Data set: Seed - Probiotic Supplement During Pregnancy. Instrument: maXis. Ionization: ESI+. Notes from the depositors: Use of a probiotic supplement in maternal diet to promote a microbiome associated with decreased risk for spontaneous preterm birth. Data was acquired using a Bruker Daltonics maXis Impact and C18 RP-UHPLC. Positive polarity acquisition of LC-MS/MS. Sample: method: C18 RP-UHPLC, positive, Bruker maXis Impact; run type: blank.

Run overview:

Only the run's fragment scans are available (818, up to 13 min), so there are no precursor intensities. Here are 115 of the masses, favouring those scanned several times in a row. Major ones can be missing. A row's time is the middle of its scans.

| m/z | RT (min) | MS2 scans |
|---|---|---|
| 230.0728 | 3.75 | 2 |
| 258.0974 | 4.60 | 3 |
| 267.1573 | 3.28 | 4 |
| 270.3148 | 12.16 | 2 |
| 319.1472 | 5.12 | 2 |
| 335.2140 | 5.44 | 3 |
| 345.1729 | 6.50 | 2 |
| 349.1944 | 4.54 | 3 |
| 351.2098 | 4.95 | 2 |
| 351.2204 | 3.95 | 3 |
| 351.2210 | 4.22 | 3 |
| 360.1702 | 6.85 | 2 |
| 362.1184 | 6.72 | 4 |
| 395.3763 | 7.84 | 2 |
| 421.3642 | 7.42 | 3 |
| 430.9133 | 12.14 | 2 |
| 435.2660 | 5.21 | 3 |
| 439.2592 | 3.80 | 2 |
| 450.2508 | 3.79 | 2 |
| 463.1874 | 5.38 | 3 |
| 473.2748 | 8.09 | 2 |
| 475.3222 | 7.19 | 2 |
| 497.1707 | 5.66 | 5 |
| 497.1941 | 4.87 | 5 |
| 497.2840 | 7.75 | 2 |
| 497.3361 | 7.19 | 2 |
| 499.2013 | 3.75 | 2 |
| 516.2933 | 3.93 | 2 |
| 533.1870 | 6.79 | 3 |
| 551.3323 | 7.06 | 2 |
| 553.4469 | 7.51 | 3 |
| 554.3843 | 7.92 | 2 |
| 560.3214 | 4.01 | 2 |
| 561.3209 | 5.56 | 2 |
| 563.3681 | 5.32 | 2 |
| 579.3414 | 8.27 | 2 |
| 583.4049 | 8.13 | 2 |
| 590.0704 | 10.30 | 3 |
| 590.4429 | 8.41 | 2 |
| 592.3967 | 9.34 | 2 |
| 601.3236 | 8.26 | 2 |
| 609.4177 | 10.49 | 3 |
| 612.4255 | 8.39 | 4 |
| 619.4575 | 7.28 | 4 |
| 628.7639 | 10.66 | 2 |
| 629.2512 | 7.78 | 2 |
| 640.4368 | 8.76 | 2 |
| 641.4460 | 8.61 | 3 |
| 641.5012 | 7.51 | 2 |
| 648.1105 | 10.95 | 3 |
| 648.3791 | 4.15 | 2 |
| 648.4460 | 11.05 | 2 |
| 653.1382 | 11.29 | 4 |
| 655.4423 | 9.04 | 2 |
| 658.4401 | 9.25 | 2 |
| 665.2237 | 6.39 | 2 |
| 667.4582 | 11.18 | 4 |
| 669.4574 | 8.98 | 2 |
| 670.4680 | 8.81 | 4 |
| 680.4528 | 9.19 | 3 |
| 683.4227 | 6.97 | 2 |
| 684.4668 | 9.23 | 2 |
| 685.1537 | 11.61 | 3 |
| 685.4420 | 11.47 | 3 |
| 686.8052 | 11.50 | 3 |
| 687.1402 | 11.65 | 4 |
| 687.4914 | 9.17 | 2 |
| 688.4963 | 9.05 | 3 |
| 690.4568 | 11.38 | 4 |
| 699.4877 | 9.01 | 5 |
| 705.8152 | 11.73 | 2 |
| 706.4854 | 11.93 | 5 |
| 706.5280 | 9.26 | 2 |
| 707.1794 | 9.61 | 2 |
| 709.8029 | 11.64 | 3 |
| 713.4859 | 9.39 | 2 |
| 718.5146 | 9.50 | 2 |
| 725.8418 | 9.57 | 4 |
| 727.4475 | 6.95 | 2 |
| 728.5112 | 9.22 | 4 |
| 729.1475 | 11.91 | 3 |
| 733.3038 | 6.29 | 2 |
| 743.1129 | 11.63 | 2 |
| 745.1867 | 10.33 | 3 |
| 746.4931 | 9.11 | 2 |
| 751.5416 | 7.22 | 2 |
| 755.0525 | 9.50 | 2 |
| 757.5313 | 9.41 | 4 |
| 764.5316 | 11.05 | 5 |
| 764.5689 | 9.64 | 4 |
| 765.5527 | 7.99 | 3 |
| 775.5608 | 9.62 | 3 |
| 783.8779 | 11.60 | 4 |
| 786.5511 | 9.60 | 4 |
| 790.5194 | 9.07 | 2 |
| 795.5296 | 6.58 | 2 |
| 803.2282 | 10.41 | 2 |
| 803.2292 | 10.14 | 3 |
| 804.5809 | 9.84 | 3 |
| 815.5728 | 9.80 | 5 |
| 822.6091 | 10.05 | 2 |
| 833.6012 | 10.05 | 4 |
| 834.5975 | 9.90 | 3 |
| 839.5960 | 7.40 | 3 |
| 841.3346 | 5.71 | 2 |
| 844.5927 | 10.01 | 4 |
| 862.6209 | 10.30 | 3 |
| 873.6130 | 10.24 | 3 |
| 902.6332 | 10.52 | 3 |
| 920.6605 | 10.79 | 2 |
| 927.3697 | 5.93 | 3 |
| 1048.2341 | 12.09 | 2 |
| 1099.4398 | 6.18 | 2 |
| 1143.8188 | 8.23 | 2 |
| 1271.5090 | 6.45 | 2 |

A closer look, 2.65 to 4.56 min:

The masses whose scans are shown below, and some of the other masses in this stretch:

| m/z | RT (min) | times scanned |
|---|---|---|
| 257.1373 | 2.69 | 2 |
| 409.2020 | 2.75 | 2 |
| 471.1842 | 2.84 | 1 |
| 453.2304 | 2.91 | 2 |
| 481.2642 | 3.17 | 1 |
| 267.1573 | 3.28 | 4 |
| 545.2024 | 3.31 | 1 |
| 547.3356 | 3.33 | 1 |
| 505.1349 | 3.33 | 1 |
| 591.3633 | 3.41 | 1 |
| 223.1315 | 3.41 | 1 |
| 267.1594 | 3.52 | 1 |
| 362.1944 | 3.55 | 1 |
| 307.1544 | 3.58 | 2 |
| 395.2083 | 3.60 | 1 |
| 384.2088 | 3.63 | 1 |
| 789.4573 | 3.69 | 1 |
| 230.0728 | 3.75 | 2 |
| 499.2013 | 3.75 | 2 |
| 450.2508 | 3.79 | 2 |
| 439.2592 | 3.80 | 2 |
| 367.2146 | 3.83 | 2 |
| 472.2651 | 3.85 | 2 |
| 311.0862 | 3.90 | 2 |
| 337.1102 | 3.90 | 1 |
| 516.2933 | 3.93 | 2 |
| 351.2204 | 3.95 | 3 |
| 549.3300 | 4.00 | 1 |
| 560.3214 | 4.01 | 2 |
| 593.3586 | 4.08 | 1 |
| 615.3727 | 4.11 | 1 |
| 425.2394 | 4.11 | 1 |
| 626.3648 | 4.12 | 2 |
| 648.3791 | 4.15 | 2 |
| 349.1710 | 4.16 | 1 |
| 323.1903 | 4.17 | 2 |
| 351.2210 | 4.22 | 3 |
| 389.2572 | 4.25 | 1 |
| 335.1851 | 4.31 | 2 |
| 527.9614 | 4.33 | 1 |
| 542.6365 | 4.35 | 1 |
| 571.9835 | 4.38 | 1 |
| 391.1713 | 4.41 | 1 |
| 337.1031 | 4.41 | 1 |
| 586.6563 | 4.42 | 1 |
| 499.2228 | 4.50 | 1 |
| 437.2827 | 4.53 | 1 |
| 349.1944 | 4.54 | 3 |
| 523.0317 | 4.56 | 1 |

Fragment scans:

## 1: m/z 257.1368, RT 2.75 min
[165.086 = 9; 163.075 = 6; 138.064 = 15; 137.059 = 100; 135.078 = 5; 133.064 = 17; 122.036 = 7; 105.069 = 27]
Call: [M+H]+ of C13H20O5; best candidate, uncertain: 2-[4-(3-Hydroxypropyl)-2-methoxyphenoxy]-1,3-propanediol, COc1cc(CCCO)ccc1OC(CO)CO. Estimated probability 0.63.
Chance of each structure for C13H20O5 [M+H]+: 2-[4-(3-Hydroxypropyl)-2-methoxyphenoxy]-1,3-propanediol, COc1cc(CCCO)ccc1OC(CO)CO (0.63) | something else (0.37)
Assigned peaks: m/z 105.069 C8H9+ | m/z 133.064 C9H9O+ | m/z 137.059 C8H9O2+ | m/z 163.075 C10H11O2+

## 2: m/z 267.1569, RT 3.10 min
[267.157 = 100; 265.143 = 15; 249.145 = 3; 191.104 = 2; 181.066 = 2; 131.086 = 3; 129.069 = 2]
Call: Ion formula probably C15H23O4+. This scan alone may not settle the call.

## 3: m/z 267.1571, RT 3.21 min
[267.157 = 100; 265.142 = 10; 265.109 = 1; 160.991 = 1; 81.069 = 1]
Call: Ion formula probably C15H23O4+. This scan alone may not settle the call.

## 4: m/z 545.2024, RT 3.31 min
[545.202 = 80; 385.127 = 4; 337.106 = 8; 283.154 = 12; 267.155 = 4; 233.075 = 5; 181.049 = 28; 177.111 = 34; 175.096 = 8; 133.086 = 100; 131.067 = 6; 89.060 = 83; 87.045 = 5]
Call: By mass alone: 89.060 C4H9O2+, 87.045 C4H7O2+. Possible markers: 89.060 (polyethylene glycol unit).

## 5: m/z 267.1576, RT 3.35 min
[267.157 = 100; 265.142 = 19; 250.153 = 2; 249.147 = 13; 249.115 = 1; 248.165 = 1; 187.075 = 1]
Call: Ion formula C13H24NaO4+; adduct and structure open.

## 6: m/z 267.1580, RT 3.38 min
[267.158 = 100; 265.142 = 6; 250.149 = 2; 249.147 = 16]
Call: [M+Na]+ of C13H24O4; a weak lead is Brassylic acid, O=C(O)CCCCCCCCCCCC(=O)O or something close to it. Estimated probability 0.54.
Chance of each structure for C13H24O4 [M+Na]+: Brassylic acid, O=C(O)CCCCCCCCCCCC(=O)O (0.41) | 7-Megastigmene-3,5,6,9-tetraol, CC(O)C=CC1(O)C(C)(C)CC(O)CC1(C)O (0.03) | something else (0.56)
Assigned peaks: m/z 249.147 C13H22NaO3+ | m/z 267.158 precursor

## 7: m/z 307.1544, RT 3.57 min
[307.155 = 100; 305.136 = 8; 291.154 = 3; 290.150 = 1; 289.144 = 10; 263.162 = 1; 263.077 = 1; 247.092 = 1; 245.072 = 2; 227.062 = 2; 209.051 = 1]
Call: C15H24NaO5+; most likely C15H24O5 as [M+Na]+. No structure assigned.

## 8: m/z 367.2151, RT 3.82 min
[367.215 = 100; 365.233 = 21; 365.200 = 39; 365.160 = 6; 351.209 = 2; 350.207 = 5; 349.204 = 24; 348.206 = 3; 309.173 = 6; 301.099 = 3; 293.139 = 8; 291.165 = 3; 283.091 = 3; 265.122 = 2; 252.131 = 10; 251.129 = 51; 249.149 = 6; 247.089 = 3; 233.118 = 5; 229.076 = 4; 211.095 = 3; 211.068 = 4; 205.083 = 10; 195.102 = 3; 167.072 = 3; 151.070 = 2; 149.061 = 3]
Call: Candidate ion formulas, none certain: C21H27N4O2+ 0.09. Precursor loses H2O to 349.204.

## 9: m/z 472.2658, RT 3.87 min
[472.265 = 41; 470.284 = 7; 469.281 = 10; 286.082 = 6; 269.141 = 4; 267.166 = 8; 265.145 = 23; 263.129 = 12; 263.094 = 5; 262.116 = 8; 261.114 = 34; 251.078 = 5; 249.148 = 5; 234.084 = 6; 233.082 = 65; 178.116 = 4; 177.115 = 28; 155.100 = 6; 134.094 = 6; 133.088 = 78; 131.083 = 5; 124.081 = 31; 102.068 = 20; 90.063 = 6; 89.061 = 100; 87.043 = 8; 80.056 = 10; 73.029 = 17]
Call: By mass alone: 89.061 C4H9O2+, 87.043 C4H7O2+, 73.029 C3H5O2+. Possible markers: 89.061 (polyethylene glycol unit).

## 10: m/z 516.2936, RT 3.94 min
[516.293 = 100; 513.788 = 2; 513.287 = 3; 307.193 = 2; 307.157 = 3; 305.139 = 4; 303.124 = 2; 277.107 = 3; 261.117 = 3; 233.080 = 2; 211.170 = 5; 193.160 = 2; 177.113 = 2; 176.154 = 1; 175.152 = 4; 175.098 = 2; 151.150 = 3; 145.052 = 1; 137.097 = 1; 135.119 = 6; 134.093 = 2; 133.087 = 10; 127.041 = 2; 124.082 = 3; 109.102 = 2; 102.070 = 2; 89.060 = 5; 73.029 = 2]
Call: By mass alone: 151.150 C11H19+, 89.060 C4H9O2+, 73.029 C3H5O2+. Possible markers: 89.060 (polyethylene glycol unit).

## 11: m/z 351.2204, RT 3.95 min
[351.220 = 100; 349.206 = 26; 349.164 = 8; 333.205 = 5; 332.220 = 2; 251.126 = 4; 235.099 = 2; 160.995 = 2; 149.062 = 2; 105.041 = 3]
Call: Ion formula probably C20H31O5+. This scan alone may not settle the call.

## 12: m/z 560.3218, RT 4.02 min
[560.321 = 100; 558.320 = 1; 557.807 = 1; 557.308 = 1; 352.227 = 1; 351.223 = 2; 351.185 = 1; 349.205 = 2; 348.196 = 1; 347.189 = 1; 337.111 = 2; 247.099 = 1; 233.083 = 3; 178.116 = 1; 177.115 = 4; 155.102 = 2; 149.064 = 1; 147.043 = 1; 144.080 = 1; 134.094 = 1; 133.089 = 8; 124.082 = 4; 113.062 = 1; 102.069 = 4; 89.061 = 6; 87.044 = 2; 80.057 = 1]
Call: By mass alone: 89.061 C4H9O2+, 87.044 C4H7O2+. Possible markers: 89.061 (polyethylene glycol unit).

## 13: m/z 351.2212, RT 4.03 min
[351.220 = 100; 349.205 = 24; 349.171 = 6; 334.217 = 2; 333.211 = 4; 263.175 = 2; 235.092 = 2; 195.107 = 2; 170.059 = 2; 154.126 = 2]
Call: Ion formula probably C20H31O5+. This scan alone may not settle the call.

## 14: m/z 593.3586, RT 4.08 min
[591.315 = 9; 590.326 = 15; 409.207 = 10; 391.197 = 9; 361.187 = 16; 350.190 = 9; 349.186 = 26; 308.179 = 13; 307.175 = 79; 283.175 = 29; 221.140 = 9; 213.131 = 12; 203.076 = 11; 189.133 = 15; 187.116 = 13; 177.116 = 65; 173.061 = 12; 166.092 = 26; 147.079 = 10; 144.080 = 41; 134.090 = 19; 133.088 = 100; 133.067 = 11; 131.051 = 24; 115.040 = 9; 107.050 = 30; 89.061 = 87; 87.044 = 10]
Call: By mass alone: 89.061 C4H9O2+, 87.044 C4H7O2+. Possible markers: 89.061 (polyethylene glycol unit).

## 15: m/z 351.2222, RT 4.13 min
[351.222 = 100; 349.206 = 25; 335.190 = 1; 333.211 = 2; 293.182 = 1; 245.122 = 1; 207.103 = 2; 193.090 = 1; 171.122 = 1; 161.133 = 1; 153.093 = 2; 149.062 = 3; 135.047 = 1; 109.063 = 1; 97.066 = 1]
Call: Candidate ion formulas, none certain: C17H35O5S+ 0.14; C18H31N4OS+ 0.12.

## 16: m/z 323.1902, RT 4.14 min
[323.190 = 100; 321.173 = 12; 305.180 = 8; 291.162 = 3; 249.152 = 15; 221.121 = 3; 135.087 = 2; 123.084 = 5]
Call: Precursor loses H2O to 305.180, CH4O to 291.162.

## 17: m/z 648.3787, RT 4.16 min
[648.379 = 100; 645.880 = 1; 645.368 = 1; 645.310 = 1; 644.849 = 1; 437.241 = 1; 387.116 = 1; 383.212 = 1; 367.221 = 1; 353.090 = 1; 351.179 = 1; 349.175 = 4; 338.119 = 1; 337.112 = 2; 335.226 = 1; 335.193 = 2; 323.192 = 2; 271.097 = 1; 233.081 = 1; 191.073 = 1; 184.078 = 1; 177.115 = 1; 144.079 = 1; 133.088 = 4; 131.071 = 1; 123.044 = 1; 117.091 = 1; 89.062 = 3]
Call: Candidate ion formulas, none certain: C28H58NO15+ 0.26. By mass alone: 89.062 C4H9O2+. Possible markers: 89.062 (polyethylene glycol unit).

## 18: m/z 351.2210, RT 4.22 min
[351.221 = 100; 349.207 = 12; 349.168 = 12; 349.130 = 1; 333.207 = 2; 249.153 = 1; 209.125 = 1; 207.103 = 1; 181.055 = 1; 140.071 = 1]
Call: Ion formula probably C20H31O5+. This scan alone may not settle the call.

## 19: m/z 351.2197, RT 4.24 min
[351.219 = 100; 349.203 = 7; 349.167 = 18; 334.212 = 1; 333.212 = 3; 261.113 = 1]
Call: Ion formula probably C20H31O5+. This scan alone may not settle the call.

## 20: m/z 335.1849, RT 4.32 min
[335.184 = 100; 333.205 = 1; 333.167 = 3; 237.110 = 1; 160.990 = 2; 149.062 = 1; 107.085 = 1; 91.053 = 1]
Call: Ion formula probably C17H28NaO5+. Another ion of the same compound would help confirm this.

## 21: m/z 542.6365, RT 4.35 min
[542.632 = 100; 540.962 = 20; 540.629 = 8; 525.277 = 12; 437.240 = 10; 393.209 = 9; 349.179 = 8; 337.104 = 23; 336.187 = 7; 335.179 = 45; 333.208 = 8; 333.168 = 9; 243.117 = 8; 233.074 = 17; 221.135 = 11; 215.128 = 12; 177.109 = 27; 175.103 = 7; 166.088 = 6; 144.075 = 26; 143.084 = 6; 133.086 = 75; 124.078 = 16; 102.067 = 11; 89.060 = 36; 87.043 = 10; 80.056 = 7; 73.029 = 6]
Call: By mass alone: 89.060 C4H9O2+, 87.043 C4H7O2+, 73.029 C3H5O2+. Possible markers: 89.060 (polyethylene glycol unit).

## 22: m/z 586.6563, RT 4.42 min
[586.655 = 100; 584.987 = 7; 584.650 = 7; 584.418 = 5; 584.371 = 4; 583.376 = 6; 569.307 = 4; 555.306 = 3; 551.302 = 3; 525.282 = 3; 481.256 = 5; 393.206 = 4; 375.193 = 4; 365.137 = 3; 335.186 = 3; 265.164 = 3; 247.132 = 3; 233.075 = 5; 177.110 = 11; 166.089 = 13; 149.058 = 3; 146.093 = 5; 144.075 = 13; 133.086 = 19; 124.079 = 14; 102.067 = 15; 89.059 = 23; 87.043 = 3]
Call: By mass alone: 89.059 C4H9O2+, 87.043 C4H7O2+. Possible markers: 89.059 (polyethylene glycol unit).

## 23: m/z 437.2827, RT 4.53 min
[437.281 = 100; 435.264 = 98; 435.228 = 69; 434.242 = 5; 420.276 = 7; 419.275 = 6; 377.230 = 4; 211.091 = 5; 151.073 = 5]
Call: Ion formula probably C27H42KO2+. Another ion of the same compound would help confirm this.

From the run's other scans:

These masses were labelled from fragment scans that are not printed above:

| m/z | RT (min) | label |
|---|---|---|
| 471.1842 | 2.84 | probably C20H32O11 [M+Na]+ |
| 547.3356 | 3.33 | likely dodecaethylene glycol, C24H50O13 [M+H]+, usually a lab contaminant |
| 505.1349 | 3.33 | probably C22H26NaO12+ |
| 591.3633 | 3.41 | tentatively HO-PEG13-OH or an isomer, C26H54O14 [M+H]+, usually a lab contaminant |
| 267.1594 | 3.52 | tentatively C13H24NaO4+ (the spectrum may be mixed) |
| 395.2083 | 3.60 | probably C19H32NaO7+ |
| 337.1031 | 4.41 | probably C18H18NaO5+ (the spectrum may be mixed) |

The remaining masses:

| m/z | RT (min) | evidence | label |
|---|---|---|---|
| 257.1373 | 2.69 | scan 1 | tentatively 2-[4-(3-Hydroxypropyl)-2-methoxyphenoxy]-1,3-propanediol, C13H20O5 [M+H]+ |
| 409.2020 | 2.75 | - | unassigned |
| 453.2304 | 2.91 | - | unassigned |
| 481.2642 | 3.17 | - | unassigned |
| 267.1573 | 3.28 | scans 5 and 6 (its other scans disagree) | tentatively Brassylic acid or an isomer, C13H24O4 [M+Na]+, usually a lab contaminant |
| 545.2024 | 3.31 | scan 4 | unassigned |
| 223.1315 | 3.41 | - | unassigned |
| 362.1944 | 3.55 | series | probably a PEG-type polymer or detergent, in a series 44.026 Da apart in neutral mass |
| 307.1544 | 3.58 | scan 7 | probably C15H24O5 [M+Na]+ |
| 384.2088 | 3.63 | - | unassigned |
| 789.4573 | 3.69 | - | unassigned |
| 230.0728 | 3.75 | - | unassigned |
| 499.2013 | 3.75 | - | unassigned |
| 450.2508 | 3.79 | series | probably a PEG-type polymer or detergent, in a series 44.026 Da apart in neutral mass |
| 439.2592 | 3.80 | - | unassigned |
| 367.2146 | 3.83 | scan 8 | unassigned |
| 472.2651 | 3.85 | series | probably a PEG-type polymer or detergent, in a series 44.026 Da apart in neutral mass |
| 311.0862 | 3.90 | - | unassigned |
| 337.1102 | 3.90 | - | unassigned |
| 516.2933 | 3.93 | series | probably a PEG-type polymer or detergent, in a series 44.026 Da apart in neutral mass |
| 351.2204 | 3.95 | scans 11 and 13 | tentatively C20H31O5+ |
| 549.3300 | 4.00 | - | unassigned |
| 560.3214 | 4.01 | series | probably a PEG-type polymer or detergent, in a series 44.026 Da apart in neutral mass |
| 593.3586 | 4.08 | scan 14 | unassigned |
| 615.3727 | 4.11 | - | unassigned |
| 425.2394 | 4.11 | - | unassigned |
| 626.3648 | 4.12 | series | probably a PEG-type polymer or detergent, in a series 44.026 Da apart in neutral mass |
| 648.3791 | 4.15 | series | probably a PEG-type polymer or detergent, in a series 44.026 Da apart in neutral mass |
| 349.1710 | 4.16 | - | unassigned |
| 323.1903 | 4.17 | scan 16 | unassigned |
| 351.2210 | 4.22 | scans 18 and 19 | tentatively C20H31O5+ |
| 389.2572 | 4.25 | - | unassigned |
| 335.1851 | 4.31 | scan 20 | tentatively C17H28NaO5+ |
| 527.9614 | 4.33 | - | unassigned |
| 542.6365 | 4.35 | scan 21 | unassigned |
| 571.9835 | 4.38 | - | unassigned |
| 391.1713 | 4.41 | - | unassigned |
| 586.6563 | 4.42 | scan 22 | unassigned |
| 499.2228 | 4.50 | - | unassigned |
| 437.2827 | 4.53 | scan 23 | tentatively C27H42KO2+ |
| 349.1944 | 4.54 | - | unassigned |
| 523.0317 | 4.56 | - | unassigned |